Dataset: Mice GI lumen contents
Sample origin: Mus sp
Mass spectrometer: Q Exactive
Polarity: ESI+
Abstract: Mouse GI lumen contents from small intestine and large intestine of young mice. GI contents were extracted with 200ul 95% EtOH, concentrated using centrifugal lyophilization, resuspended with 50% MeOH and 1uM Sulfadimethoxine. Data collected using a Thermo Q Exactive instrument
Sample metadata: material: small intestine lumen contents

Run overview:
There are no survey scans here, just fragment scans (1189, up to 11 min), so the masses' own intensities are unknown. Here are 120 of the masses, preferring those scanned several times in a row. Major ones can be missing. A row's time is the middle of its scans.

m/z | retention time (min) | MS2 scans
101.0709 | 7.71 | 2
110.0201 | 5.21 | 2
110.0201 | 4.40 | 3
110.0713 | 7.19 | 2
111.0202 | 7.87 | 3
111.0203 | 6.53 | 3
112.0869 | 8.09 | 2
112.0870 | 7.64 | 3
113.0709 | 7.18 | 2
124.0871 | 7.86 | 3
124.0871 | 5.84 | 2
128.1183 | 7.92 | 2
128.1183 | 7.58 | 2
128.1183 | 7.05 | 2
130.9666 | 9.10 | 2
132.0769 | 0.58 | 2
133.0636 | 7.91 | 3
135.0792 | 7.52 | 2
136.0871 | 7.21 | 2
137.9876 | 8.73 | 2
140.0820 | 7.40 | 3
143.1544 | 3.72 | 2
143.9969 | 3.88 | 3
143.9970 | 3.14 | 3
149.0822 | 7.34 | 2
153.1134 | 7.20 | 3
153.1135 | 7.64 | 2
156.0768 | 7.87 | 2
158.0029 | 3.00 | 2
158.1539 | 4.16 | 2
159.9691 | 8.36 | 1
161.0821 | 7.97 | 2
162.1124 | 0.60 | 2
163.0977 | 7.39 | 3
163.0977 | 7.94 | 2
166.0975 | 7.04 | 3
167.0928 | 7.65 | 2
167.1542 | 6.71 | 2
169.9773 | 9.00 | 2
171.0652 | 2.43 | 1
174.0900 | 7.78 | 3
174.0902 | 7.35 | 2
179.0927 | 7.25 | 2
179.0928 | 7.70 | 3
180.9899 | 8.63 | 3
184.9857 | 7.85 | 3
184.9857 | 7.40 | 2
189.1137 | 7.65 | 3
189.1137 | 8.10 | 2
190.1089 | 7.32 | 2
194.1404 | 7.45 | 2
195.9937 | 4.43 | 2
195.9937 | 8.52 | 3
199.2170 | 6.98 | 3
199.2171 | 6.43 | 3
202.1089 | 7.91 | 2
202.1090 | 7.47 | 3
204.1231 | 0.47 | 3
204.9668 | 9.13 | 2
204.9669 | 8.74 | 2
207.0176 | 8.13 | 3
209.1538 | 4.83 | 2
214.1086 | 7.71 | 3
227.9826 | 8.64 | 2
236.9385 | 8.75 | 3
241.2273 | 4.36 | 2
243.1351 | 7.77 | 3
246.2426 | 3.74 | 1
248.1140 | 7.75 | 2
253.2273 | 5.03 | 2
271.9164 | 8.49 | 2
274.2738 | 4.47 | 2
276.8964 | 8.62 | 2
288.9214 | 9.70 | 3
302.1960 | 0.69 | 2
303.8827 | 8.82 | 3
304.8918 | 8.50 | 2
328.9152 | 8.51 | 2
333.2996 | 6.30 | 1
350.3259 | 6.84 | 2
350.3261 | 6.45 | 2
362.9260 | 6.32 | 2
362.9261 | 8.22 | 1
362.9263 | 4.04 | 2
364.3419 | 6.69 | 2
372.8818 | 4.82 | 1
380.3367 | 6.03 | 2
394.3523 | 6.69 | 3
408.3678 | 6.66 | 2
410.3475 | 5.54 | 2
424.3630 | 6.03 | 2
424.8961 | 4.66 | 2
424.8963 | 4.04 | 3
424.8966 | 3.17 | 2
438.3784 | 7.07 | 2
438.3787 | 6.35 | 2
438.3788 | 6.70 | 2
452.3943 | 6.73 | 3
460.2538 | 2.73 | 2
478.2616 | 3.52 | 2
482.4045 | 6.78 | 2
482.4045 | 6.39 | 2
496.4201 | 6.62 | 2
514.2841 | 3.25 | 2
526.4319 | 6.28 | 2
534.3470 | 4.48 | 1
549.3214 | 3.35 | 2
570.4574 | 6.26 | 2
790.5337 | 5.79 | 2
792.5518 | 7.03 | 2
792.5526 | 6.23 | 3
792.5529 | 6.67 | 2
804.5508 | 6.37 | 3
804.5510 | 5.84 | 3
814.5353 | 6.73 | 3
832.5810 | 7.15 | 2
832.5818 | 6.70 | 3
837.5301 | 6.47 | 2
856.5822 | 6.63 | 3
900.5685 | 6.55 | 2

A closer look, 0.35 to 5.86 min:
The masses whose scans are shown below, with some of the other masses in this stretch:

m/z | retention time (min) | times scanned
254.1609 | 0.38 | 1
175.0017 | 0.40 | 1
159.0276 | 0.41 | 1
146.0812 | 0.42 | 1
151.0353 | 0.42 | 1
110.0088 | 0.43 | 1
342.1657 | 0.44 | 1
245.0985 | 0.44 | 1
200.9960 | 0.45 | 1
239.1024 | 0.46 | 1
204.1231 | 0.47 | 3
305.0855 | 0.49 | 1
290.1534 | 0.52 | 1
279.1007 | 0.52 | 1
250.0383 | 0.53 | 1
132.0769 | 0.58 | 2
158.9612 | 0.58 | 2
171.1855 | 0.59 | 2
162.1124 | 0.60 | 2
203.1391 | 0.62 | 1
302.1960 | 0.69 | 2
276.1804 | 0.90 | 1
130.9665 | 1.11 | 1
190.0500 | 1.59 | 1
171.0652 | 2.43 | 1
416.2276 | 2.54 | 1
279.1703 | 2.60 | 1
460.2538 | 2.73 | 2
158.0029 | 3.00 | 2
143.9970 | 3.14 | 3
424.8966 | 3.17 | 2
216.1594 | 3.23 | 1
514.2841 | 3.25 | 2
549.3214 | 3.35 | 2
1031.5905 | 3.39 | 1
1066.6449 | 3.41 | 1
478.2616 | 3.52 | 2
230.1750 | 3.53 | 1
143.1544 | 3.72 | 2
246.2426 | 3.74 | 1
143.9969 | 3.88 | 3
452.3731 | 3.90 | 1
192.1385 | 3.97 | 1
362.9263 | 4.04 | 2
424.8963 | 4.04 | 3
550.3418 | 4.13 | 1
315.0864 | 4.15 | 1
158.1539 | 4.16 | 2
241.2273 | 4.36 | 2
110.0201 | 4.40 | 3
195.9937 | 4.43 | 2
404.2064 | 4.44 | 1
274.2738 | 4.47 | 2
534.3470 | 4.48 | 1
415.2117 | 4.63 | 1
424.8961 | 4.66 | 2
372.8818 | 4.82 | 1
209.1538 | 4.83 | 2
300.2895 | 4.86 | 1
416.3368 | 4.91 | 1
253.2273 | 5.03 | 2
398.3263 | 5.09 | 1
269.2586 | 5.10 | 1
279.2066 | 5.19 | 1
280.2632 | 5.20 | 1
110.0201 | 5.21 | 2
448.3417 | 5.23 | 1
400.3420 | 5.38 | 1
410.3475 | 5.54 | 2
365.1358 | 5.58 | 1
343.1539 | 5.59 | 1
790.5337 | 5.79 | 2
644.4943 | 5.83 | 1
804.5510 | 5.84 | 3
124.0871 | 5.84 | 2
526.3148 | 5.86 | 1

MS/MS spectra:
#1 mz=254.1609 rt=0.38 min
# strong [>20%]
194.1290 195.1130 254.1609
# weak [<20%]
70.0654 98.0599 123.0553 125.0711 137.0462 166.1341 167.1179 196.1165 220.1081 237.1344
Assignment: Tentatively Verpacamide A, NC(N)=NCCCC1NC(=O)C2CCCN2C1=O or a related isomer (C11H19N5O2, [M+H]+). Likely class: Carboxylic acids and derivatives.
Peaks:
254.1609: C11H20N5O2+ precursor
237.1344: C11H17N4O2+ loss of NH3
195.1130: C10H15N2O2+ loss of CH5N3
194.1290: C10H16N3O+ loss of CH4N2O
167.1179: C9H15N2O+ loss of C2H5N3O
137.0462: C5H5N4O+

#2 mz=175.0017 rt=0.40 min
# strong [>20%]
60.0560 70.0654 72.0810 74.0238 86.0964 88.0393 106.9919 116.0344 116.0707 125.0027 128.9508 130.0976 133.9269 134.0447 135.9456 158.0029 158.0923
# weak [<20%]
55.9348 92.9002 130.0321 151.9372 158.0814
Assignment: Formula: undetermined. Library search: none.

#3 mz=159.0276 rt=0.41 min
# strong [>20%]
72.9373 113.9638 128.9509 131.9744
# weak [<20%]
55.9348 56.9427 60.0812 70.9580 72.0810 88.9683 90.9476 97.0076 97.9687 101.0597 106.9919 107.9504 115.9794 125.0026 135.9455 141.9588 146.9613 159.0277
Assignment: Reads as inorganic or metal-containing ion.

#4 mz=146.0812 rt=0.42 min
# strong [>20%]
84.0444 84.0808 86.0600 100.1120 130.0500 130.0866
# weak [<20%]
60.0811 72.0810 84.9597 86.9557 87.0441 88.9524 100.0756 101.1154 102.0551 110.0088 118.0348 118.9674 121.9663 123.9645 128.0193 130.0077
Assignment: Ion formula C6H12NO3+; adduct and structure open. Likely class: Carboxylic acids and derivatives.
Peaks:
130.0500: C5H8NO3+ loss of CH4
102.0551: C4H8NO2+ loss of C2H4O
100.0756: C5H10NO+ loss of CH2O2
87.0441: C4H7O2+ loss of C2H5NO
86.0600: C4H8NO+ loss of C2H4O2
84.0808: C5H10N+ loss of CH2O3
84.0444: C4H6NO+ loss of C2H6O2
72.0810: C4H10N+ loss of C2H2O3
60.0811: C3H10N+ loss of C3H2O3

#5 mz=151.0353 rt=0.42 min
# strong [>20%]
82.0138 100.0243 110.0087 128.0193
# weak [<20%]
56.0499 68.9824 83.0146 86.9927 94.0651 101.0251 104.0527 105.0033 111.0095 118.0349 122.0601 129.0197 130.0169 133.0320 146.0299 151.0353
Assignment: Probably not a sample metabolite as such: magnesium adduct ion, MgC5H7N2O2+.

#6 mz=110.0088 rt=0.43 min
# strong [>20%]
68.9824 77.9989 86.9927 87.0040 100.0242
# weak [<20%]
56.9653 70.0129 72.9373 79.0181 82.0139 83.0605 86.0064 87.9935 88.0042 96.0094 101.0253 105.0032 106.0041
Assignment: Probably not a sample metabolite as such: magnesium adduct ion, MgC3H4NO2+.

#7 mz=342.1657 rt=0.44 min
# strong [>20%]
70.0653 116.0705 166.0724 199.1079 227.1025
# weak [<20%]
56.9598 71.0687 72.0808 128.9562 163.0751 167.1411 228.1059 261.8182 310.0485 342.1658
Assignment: Likely Pro-Glu-Pro, O=C(O)CCC(NC(=O)C1CCCN1)C(=O)N1CCCC1C(=O)O or a close isomer (C15H23N3O6, [M+H]+). Likely class: Polypeptides.
Peaks:
342.1658: C15H24N3O6+ precursor
227.1025: C10H15N2O4+
199.1079: C9H15N2O3+
163.0751: C10H11O2+
116.0705: C5H10NO2+
70.0653: C4H8N+

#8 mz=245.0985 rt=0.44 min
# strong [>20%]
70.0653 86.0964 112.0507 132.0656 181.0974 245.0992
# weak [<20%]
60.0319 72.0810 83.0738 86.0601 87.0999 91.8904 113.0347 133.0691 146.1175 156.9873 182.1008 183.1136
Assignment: Small ions: 112.0507 C4H6N3O+. Formula: undetermined. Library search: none.

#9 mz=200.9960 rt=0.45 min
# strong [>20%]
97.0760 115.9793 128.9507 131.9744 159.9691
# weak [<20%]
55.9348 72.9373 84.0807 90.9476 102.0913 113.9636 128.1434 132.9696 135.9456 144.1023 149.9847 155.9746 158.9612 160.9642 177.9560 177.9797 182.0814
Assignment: Reads as inorganic or metal-containing ion.

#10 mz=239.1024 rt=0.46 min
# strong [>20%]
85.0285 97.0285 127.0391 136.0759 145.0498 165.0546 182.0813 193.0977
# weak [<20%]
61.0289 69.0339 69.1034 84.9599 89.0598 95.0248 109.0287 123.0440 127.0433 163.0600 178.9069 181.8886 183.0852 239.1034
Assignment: Formula C11H14N2O4 ([M+H]+), rings plus double bonds: 6. No structure assigned.
Peaks:
239.1034: C11H15N2O4+ precursor
193.0977: C10H13N2O2+ loss of CH2O2
182.0813: C9H12NO3+ loss of C2H3NO
165.0546: C9H9O3+ loss of C2H6N2O
145.0498: C6H9O4+ loss of C5H6N2
136.0759: C8H10NO+
127.0391: C6H7O3+
123.0440: C7H7O2+
109.0287: C6H5O2+
97.0285: C5H5O2+
95.0248: C4H3N2O+
89.0598: C4H9O2+
85.0285: C4H5O2+
69.0339: C4H5O+
61.0289: C2H5O2+

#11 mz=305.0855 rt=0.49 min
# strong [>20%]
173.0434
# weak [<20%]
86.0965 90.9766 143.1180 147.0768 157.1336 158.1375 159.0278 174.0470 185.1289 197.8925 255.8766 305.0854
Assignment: C11H14N4NaO5+; most likely C11H14N4O5 as [M+Na]+. No structure assigned. This scan alone may not settle the call.
Peaks:
305.0854: C11H14N4NaO5+ precursor
173.0434: C6H6N4NaO+
159.0278: C5H4N4NaO+
86.0965: C5H12N+

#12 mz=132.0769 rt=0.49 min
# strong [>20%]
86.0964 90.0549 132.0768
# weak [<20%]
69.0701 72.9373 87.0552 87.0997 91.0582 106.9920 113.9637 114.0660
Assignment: Ion formula C4H10N3O2+; adduct and structure open. This scan alone may not settle the call.

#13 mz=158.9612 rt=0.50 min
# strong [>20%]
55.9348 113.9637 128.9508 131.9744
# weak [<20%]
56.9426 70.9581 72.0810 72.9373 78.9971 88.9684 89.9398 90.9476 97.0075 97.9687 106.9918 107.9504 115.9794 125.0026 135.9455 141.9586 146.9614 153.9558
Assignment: Reads as inorganic or metal-containing ion.

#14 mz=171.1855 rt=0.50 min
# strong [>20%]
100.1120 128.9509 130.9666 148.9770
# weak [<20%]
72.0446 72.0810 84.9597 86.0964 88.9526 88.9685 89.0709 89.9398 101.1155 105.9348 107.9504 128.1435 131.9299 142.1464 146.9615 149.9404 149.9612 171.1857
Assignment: C10H23N2+; most likely C10H22N2 as [M+H]+. No structure assigned. Some main peaks are unassigned, so the spectrum may be mixed.

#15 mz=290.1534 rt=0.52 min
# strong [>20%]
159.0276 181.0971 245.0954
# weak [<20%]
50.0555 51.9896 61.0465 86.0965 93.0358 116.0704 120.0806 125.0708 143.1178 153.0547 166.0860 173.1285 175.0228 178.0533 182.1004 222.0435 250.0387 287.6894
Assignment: Best ion formula, uncertain: C12H24N3O3S+. Another ion of the same compound would help confirm this.
Peaks:
245.0954: C10H17N2O3S+ loss of C2H7N
181.0971: C9H13N2O2+
173.1285: C8H17N2O2+
166.0860: C9H12NO2+
153.0547: C8H9O3+
143.1178: C7H15N2O+
120.0806: C8H10N+
86.0965: C5H12N+

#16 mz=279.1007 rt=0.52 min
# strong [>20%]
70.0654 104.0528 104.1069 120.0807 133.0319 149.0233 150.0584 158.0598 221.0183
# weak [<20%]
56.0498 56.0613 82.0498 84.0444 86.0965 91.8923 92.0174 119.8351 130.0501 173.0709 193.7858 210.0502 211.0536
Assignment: Ion formula C10H19N2O5S+; adduct and structure open. Likely class: Carboxylic acids and derivatives.
Peaks:
211.0536: C9H11N2O2S+
173.0709: C10H9N2O+
150.0584: C5H12NO2S+
149.0233: C8H5O3+
133.0319: C5H9O2S+
130.0501: C5H8NO3+
120.0807: C8H10N+
104.1069: C5H14NO+
104.0528: C4H10NS+
92.0174: C2H6NOS+
86.0965: C5H12N+
84.0444: C4H6NO+
70.0654: C4H8N+
56.0498: C3H6N+

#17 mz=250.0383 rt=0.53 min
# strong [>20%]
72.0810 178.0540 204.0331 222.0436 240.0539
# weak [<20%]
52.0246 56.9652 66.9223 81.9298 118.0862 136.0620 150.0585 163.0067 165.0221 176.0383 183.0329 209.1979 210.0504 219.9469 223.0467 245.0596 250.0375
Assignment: Probably not a sample metabolite as such: calcium adduct ion, CaC10H12NO4+. This scan alone may not settle the call.

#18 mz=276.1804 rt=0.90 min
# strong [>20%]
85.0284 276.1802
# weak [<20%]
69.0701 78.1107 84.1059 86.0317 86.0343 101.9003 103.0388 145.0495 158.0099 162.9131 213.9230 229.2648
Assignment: Ion formula C13H26NO5+; adduct and structure open. This scan alone may not settle the call.
Peaks:
276.1802: C13H26NO5+ precursor
145.0495: C6H9O4+
103.0388: C4H7O3+
85.0284: C4H5O2+
69.0701: C5H9+

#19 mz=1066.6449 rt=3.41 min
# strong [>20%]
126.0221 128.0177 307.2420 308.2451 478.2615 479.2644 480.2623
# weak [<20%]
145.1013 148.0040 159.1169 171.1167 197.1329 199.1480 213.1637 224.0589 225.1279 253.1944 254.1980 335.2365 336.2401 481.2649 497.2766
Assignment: Small ions: 171.1167 C13H15+, 159.1169 C12H15+, 145.1013 C11H13+. Formula: undetermined. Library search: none.

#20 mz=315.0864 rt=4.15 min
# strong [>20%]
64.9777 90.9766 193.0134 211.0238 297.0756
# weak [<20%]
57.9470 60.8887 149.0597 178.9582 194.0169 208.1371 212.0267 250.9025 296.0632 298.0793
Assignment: C17H15O6+; most likely C17H14O6 as [M+H]+. No structure assigned.
Peaks:
297.0756: C17H13O5+ loss of H2O
211.0238: C9H7O6+
193.0134: C9H5O5+
149.0597: C9H9O2+

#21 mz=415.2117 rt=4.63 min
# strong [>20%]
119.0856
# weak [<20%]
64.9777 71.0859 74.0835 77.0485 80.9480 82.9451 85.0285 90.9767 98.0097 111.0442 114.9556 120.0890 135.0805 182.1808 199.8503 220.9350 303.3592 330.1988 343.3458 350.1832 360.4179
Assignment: Ion formula C24H31O6+; adduct and structure open.
Peaks:
135.0805: C9H11O+
119.0856: C9H11+
111.0442: C6H7O2+
85.0285: C4H5O2+
71.0859: C5H11+
Chance of each structure for C24H30O6 [M+H]+:
Austinoneol, C=C1C2(C)CC3=C(C)C4(C=CC(=O)OC4(C)C)CCC3(C)C1(C(=O)OC)C(=O)C2O, p=0.13
something else, p=0.87

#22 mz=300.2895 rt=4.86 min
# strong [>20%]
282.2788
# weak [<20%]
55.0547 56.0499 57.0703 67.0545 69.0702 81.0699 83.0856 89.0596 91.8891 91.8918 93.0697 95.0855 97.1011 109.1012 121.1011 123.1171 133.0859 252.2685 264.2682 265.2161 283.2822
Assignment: C18H38NO2+; most likely C18H37NO2 as [M+H]+. No structure assigned.
Peaks:
282.2788: C18H36NO+ loss of H2O
264.2682: C18H34N+ loss of 2 H2O
252.2685: C17H34N+ loss of CH4O2
109.1012: C8H13+
97.1011: C7H13+
95.0855: C7H11+
93.0697: C7H9+
83.0856: C6H11+
81.0699: C6H9+
69.0702: C5H9+
67.0545: C5H7+
57.0703: C4H9+
56.0499: C3H6N+
55.0547: C4H7+
Chance of each structure for C18H37NO2 [M+H]+:
6-dodecyl-2-(hydroxymethyl)piperidin-3-ol, CCCCCCCCCCCCC1CCC(O)C(CO)N1, p=0.04
1-[(2S,3R)-3-(hydroxymethyl)aziridin-2-yl]pentadecan-1-ol, CCCCCCCCCCCCCCC(O)C1NC1CO, p=0.04
5-hydroxy,3E-sphingosine, CCCCCCCCCCCCCC(O)C=CC(N)CO, p=0.03
something else, p=0.89

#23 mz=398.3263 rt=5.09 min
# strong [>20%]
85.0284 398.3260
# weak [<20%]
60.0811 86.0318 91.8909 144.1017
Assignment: [M+H]+ of CAR 16:1, C23H43NO4 (rule-based lipid annotation).
Peaks:
398.3260: C23H44NO4+ precursor
85.0284: C4H5O2+
60.0811: C3H10N+

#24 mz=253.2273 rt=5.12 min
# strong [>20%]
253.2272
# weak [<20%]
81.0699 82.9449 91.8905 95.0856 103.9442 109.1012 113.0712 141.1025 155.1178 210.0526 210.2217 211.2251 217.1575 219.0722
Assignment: Ion formula C15H29N2O+; adduct and structure open.
Peaks:
253.2272: C15H29N2O+ precursor
210.2217: C14H28N+ loss of HNCO
155.1178: C8H15N2O+ loss of C7H14
141.1025: C7H13N2O+
113.0712: C5H9N2O+
109.1012: C8H13+
95.0856: C7H11+
81.0699: C6H9+

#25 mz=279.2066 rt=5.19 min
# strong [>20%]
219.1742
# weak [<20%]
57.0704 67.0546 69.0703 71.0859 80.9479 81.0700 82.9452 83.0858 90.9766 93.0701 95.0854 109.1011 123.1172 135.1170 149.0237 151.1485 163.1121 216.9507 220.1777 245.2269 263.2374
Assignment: C16H27N2O2+; most likely C16H26N2O2 as [M+H]+. No structure assigned. Likely class: Benzene and substituted derivatives.
Peaks:
219.1742: C15H23O+ loss of CH4N2O
163.1121: C11H15O+
135.1170: C10H15+
123.1172: C9H15+
109.1011: C8H13+
95.0854: C7H11+
93.0701: C7H9+
83.0858: C6H11+
81.0700: C6H9+
69.0703: C5H9+
67.0546: C5H7+
57.0704: C4H9+
Chance of each structure for C16H26N2O2 [M+H]+:
(3,5-ditert-butyl-4-hydroxyphenyl)methylurea, CC(C)(C)c1cc(CNC(N)=O)cc(C(C)(C)C)c1O, p=0.20
CN(Cc1cc(C(C)(C)C)c(O)c(C(C)(C)C)c1)N=O (in silico), p=0.05
something else, p=0.75

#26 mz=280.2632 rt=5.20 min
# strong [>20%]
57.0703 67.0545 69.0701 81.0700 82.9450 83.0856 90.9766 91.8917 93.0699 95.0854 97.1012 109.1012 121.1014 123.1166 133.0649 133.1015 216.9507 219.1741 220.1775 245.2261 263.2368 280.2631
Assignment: Ion formula C18H34NO+; adduct and structure open.
Peaks:
280.2631: C18H34NO+ precursor
263.2368: C18H31O+ loss of NH3
245.2261: C18H29+ loss of H2O + NH3
133.1015: C10H13+
123.1166: C9H15+
121.1014: C9H13+
109.1012: C8H13+
97.1012: C7H13+
95.0854: C7H11+
93.0699: C7H9+
83.0856: C6H11+
81.0700: C6H9+
69.0701: C5H9+
67.0545: C5H7+
57.0703: C4H9+

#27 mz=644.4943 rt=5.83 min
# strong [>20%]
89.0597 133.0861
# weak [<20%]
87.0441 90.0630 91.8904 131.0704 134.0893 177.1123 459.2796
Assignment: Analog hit: Polidocanol | CCCCCCCCCCCCOCCOCCOCCOCCOCCOCCOCCOCCOCCO | [M+NH4]+ | delta +44.0262 | +C2H4O. Formula C32H66O11, [M+NH4]+. The link is tentative.
Peaks:
459.2796: C20H43O11+
177.1123: C8H17O4+
133.0861: C6H13O3+
131.0704: C6H11O3+
89.0597: C4H9O2+
87.0441: C4H7O2+

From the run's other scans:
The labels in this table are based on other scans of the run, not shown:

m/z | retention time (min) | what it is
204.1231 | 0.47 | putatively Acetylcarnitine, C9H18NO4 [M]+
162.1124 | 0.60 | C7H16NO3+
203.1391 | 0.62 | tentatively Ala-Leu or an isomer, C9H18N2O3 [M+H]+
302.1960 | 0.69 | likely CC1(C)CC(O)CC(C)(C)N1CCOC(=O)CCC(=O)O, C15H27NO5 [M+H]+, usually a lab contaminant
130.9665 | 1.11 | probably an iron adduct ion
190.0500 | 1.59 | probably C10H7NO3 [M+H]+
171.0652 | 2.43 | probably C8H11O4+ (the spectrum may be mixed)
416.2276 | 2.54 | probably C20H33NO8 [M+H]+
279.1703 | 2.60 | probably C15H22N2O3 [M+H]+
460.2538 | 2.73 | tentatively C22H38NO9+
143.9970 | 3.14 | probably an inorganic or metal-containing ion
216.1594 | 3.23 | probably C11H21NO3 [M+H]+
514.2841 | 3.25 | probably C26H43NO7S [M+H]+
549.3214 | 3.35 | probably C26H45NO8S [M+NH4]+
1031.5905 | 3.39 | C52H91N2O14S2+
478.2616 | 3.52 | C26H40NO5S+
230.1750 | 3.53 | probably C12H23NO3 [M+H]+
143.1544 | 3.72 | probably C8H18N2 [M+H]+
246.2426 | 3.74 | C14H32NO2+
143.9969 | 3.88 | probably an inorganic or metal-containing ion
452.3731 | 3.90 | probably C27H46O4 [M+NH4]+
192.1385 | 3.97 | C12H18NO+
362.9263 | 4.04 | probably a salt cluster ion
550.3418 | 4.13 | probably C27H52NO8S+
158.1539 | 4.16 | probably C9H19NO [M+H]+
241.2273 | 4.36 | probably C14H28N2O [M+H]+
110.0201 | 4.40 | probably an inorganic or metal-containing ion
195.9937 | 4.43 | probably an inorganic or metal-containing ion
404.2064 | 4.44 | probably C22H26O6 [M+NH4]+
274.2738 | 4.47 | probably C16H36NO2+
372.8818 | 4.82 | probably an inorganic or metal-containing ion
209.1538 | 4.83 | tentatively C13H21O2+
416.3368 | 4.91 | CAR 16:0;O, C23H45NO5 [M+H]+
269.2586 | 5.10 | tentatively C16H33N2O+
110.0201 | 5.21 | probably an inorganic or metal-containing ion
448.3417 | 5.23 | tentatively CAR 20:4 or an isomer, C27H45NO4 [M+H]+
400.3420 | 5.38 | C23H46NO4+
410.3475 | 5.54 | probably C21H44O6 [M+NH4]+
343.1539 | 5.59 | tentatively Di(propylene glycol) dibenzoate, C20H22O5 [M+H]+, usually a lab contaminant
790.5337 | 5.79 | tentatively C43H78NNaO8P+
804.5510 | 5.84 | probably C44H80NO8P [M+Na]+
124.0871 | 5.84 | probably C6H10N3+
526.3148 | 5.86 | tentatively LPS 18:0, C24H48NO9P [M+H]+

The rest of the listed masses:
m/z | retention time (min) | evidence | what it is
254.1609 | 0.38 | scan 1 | tentatively Verpacamide A or an isomer, C11H19N5O2 [M+H]+
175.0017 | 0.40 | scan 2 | unknown
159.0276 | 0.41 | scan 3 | probably an inorganic or metal-containing ion
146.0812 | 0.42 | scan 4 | C6H12NO3+
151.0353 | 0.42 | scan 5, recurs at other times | probably a magnesium adduct ion (perhaps background, or a peak's tail)
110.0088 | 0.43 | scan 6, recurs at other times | probably a magnesium adduct ion (perhaps background, or a peak's tail)
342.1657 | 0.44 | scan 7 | likely Pro-Glu-Pro or an isomer, C15H23N3O6 [M+H]+
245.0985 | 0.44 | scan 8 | unknown
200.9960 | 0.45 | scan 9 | probably an inorganic or metal-containing ion
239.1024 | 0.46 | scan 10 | probably C11H14N2O4 [M+H]+
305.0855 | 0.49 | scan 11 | probably C11H14N4O5 [M+Na]+
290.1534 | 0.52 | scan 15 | tentatively C12H24N3O3S+
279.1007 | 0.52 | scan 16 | C10H19N2O5S+
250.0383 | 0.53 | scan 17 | probably a calcium adduct ion
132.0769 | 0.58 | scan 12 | probably C4H10N3O2+
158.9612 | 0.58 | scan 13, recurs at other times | probably an inorganic or metal-containing ion (perhaps background, or a peak's tail)
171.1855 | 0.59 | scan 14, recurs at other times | probably C10H22N2 [M+H]+ (the spectrum may be mixed) (perhaps background, or a peak's tail)
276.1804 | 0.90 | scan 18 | probably C13H26NO5+
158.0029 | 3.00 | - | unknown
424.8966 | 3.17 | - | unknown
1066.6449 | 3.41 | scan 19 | unknown
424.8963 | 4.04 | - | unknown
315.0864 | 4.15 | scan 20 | probably C17H14O6 [M+H]+
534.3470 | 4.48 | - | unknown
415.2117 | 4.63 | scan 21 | C24H31O6+
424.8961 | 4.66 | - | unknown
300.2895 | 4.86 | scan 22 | probably C18H37NO2 [M+H]+
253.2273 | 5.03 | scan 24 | C15H29N2O+
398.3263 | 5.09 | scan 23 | CAR 16:1, C23H43NO4 [M+H]+
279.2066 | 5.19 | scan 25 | probably C16H26N2O2 [M+H]+
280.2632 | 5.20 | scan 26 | C18H34NO+
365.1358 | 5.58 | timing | probably [M+Na]+ of the molecule that gives 343.1539 (tentatively Di(propylene glycol) dibenzoate), usually a lab contaminant
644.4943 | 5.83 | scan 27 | probably C32H66O11 [M+NH4]+, in a PEG-type series, so probably a contaminant

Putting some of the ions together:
- At 5.59 min, 2 masses probably come from one molecule, tentatively Di(propylene glycol) dibenzoate (C20H22O5), usually a lab contaminant: 343.1539 [M+H]+ and 365.1358 [M+Na]+.